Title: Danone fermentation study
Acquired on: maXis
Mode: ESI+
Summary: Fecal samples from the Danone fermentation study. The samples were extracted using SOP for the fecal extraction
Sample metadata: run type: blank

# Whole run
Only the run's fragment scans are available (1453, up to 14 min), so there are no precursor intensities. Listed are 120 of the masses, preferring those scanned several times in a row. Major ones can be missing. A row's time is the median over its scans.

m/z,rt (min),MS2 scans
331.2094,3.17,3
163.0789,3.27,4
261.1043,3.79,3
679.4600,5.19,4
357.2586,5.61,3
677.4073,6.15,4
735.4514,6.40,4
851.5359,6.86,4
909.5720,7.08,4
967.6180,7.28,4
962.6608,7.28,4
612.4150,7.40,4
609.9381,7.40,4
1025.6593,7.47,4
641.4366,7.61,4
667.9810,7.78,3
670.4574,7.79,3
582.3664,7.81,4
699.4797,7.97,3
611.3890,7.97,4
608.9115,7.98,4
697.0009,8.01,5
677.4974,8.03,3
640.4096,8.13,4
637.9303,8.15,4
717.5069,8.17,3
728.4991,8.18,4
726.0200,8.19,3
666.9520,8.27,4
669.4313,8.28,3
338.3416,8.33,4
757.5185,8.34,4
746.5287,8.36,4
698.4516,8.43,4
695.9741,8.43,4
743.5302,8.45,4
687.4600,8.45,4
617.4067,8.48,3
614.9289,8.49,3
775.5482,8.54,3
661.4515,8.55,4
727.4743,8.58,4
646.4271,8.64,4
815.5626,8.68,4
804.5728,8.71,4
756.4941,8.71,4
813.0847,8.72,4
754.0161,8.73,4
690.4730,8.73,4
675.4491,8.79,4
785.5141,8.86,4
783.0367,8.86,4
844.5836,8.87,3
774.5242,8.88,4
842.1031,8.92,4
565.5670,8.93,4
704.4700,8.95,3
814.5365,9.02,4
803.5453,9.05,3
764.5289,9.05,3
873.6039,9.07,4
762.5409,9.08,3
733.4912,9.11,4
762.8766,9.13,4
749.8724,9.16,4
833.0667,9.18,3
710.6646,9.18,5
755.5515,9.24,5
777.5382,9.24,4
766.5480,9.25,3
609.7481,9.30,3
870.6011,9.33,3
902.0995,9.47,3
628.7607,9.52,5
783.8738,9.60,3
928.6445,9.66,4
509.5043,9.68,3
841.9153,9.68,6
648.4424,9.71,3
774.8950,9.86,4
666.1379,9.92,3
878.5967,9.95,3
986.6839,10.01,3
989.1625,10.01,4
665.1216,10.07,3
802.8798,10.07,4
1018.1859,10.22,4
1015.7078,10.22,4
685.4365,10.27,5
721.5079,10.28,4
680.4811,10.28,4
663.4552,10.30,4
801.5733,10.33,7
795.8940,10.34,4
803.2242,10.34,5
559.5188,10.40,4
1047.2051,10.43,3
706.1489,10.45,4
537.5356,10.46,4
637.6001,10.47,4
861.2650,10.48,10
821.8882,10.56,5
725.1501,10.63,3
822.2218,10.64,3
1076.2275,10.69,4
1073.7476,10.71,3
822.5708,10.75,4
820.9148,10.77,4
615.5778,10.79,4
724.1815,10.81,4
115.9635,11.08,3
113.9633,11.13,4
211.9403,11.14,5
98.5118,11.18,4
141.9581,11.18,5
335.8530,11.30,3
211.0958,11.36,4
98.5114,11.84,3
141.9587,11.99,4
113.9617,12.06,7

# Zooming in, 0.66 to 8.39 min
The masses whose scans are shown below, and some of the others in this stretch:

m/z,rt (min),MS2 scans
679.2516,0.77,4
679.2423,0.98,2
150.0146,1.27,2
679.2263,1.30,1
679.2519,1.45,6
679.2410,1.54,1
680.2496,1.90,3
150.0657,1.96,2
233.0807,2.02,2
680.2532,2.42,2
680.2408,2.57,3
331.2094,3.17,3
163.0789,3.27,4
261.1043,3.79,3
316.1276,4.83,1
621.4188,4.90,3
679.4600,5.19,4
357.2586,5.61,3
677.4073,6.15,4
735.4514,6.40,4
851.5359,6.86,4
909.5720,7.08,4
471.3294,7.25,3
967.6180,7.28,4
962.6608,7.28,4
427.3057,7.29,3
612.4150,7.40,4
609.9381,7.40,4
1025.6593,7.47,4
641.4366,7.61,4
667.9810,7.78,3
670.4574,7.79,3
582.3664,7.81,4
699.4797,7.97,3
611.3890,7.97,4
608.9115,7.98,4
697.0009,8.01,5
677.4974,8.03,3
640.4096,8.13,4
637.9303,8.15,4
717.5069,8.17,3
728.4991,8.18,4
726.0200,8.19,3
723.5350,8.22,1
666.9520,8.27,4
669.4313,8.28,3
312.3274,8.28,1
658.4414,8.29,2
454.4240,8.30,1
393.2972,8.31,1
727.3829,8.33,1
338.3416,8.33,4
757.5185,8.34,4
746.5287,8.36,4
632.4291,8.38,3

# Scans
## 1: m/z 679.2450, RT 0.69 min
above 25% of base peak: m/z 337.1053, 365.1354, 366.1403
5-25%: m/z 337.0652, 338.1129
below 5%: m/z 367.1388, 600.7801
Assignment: Tentative composition C35H35N8O5S+. This scan alone may not settle the call. (p = 0.65).
Ranked candidates for C35H34N8O5S [M+H]+:
  [C-]#[N+]C(=Cc1cc2c(s1)-c1ccc(N(C)CCOC(=O)NCc3ccc(COc4nc(N)nc5nc[nH]c45)cc3)cc1C2(C)C)C(=O)OC: 0.17
  COC(=O)C(C#N)=Cc1cc2c(s1)-c1ccc(N(C)CCOC(=O)NCc3ccc(COc4nc(N)nc5nc[nH]c45)cc3)cc1C2(C)C: 0.07
  not listed: 0.76

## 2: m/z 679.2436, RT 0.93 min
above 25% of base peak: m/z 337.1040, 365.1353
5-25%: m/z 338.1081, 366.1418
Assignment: Tentative composition C35H35N8O5S+. This scan alone may not settle the call. (p = 0.70).
Ranked candidates for C35H34N8O5S [M+H]+:
  [C-]#[N+]C(=Cc1cc2c(s1)-c1ccc(N(C)CCOC(=O)NCc3ccc(COc4nc(N)nc5nc[nH]c45)cc3)cc1C2(C)C)C(=O)OC: 0.19
  COC(=O)C(C#N)=Cc1cc2c(s1)-c1ccc(N(C)CCOC(=O)NCc3ccc(COc4nc(N)nc5nc[nH]c45)cc3)cc1C2(C)C: 0.10
  not listed: 0.71

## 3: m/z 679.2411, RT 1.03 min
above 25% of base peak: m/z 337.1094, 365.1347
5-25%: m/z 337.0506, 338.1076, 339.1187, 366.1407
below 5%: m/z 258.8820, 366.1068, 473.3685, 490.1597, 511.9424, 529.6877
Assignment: Tentative composition C35H35N8O5S+. This scan alone may not settle the call. (p = 0.72).
Peaks:
  338.1076 = C17H16N5OS+
Ranked candidates for C35H34N8O5S [M+H]+:
  [C-]#[N+]C(=Cc1cc2c(s1)-c1ccc(N(C)CCOC(=O)NCc3ccc(COc4nc(N)nc5nc[nH]c45)cc3)cc1C2(C)C)C(=O)OC: 0.19
  COC(=O)C(C#N)=Cc1cc2c(s1)-c1ccc(N(C)CCOC(=O)NCc3ccc(COc4nc(N)nc5nc[nH]c45)cc3)cc1C2(C)C: 0.10
  not listed: 0.71

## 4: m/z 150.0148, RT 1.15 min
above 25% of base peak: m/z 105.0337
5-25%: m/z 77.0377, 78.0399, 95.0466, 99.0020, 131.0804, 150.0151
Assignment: Formula: undetermined. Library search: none.

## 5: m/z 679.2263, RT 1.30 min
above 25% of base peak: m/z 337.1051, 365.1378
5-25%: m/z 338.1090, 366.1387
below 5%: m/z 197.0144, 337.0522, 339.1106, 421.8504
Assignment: Ranked ion formulas (unconfirmed): C36H36N2NaO10+ 0.15. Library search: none.

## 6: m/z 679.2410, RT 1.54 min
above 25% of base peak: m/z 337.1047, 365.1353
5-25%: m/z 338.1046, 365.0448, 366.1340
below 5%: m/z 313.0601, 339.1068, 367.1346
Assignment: Tentative composition C35H35N8O5S+. This scan alone may not settle the call. (p = 0.69).
Ranked candidates for C35H34N8O5S [M+H]+:
  [C-]#[N+]C(=Cc1cc2c(s1)-c1ccc(N(C)CCOC(=O)NCc3ccc(COc4nc(N)nc5nc[nH]c45)cc3)cc1C2(C)C)C(=O)OC: 0.19
  COC(=O)C(C#N)=Cc1cc2c(s1)-c1ccc(N(C)CCOC(=O)NCc3ccc(COc4nc(N)nc5nc[nH]c45)cc3)cc1C2(C)C: 0.07
  not listed: 0.74

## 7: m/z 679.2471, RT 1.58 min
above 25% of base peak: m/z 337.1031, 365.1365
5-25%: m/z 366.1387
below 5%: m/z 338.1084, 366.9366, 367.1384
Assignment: Tentative composition C35H35N8O5S+. This scan alone may not settle the call. (p = 0.67).
Ranked candidates for C35H34N8O5S [M+H]+:
  [C-]#[N+]C(=Cc1cc2c(s1)-c1ccc(N(C)CCOC(=O)NCc3ccc(COc4nc(N)nc5nc[nH]c45)cc3)cc1C2(C)C)C(=O)OC: 0.19
  COC(=O)C(C#N)=Cc1cc2c(s1)-c1ccc(N(C)CCOC(=O)NCc3ccc(COc4nc(N)nc5nc[nH]c45)cc3)cc1C2(C)C: 0.07
  not listed: 0.74

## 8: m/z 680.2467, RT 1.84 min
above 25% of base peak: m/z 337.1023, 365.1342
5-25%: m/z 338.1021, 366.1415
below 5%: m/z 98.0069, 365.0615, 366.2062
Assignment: Tentative composition C35H35N8O5S+. The selected precursor is its M+1 isotope peak. (p = 0.62)

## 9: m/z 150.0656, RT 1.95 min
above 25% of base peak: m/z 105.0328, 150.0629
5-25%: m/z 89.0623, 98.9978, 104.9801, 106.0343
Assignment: The ion is C7H8N3O+.

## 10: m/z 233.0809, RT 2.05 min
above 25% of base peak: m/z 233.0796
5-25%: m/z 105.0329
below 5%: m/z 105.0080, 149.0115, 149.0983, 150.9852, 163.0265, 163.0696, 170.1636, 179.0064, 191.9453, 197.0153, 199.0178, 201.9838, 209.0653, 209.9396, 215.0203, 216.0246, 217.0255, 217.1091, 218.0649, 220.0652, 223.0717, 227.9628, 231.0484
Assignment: Tentative composition C13H13O4+.

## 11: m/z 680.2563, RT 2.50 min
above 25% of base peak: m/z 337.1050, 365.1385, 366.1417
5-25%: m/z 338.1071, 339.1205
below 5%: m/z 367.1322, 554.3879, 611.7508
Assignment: Ranked ion formulas (unconfirmed): C32H42NO15+ 0.26. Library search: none.

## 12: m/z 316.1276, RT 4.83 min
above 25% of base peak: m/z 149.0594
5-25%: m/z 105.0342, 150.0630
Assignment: Ranked ion formulas (unconfirmed): C16H18N3O4+ 0.09. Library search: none.

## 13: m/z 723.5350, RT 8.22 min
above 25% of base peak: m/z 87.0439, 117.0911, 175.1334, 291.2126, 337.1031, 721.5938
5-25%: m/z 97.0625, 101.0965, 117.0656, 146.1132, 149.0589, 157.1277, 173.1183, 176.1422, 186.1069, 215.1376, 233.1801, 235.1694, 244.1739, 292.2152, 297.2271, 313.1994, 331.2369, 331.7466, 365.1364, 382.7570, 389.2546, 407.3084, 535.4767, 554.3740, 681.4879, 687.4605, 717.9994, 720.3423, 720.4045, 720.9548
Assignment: Neutral losses: C3H6 to 681.4879. Fragments with one fitting formula: 117.0911 C6H13O2+, 117.0656 C4H9N2O2+, 101.0965 C6H13O+, 87.0439 C4H7O2+. Formula: undetermined. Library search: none.

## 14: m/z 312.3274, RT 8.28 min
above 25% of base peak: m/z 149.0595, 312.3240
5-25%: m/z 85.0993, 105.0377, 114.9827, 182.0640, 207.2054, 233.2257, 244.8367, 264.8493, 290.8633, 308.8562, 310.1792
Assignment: Tentative composition C20H42NO+. This scan alone may not settle the call.

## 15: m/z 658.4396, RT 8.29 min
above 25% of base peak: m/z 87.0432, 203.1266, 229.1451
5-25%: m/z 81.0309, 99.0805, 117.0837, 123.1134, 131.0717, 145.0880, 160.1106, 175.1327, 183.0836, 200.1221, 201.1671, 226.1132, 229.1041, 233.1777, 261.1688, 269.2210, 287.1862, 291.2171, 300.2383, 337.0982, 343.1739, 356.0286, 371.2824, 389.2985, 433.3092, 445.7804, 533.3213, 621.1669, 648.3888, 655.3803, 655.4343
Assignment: Fragments with one fitting formula: 99.0805 C6H11O+, 87.0432 C4H7O2+. Formula: undetermined. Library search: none.

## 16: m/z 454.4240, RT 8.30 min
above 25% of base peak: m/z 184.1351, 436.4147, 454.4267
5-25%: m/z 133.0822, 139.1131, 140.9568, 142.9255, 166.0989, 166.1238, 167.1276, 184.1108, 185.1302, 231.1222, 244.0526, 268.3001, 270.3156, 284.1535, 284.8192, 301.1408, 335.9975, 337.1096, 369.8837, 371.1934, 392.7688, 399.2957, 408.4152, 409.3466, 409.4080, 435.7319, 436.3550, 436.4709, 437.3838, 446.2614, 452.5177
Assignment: The ion is C28H56NO3+.

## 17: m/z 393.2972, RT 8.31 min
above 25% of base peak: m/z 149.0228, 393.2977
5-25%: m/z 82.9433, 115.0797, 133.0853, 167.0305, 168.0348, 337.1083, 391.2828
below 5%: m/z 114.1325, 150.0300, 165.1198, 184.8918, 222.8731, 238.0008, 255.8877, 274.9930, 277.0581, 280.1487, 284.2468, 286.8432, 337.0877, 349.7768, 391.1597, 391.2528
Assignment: Tentative composition C24H41O4+. This scan alone may not settle the call. (p = 0.76).
Peaks:
  149.0228 = C8H5O3+
  393.2977 = precursor

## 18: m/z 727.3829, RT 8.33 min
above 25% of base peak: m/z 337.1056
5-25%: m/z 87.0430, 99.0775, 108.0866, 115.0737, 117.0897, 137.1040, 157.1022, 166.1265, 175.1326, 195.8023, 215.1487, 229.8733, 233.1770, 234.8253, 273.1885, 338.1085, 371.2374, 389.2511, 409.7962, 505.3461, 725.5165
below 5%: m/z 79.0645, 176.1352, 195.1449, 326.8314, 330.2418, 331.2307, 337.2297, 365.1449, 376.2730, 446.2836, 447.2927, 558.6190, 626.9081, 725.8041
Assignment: Tentative composition C43H52N4NaO5+. (p = 0.66).
Peaks:
  87.0430 = C4H7O2+
  175.1326 = C9H19O3+
  195.1449 = C6H19N4O3+
  273.1885 = C10H26N4NaO3+
  331.2307 = C13H32N4NaO4+
  365.1449 = C19H22N2NaO4+
  371.2374 = C27H31O+
  389.2511 = C19H34N4NaO3+

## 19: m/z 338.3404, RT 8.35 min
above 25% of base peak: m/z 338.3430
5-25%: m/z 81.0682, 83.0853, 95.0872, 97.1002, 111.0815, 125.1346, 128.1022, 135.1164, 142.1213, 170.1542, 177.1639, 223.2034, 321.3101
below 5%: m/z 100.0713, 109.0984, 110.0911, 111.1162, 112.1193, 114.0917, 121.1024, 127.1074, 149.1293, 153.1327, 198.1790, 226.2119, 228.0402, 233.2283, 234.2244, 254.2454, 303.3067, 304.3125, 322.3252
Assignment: Tentative composition C22H44NO+.

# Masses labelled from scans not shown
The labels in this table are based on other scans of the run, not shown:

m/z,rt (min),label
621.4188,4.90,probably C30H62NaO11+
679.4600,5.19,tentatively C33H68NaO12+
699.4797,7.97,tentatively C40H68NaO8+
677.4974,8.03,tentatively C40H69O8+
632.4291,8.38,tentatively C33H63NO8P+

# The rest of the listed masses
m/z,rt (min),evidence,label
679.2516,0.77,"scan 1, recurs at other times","tentatively C35H35N8O5S+ (perhaps background, or a peak's tail)"
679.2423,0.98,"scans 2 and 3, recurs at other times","tentatively C35H35N8O5S+ (perhaps background, or a peak's tail)"
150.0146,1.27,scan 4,unlabelled
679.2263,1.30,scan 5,unlabelled
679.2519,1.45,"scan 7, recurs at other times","tentatively C35H35N8O5S+ (perhaps background, or a peak's tail)"
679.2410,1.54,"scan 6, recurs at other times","tentatively C35H35N8O5S+ (perhaps background, or a peak's tail)"
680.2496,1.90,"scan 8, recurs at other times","perhaps an isotope peak of C35H35N8O5S+ (perhaps background, or a peak's tail)"
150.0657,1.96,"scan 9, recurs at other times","probably C7H8N3O+ (perhaps background, or a peak's tail)"
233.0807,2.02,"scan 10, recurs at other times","tentatively C13H13O4+ (perhaps background, or a peak's tail)"
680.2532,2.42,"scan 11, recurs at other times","unlabelled (perhaps background, or a peak's tail)"
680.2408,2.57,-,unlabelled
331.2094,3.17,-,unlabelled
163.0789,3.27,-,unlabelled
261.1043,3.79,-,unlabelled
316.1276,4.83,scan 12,unlabelled
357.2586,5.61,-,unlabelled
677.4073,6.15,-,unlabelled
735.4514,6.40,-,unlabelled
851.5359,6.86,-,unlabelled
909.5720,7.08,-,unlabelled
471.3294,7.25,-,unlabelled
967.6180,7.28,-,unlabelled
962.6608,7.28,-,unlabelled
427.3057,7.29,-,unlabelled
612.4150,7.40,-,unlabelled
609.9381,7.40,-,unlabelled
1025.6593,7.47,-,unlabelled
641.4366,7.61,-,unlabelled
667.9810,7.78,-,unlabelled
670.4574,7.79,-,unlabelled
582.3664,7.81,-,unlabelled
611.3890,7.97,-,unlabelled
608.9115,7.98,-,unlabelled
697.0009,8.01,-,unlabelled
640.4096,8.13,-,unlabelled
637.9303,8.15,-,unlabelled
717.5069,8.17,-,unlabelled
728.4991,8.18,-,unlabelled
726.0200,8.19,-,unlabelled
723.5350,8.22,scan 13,unlabelled
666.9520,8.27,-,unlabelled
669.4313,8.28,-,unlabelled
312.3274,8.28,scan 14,tentatively C20H42NO+
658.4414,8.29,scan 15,unlabelled
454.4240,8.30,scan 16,probably C28H56NO3+
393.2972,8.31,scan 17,tentatively C24H41O4+
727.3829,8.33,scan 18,tentatively C43H52N4NaO5+
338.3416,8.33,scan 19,tentatively C22H44NO+
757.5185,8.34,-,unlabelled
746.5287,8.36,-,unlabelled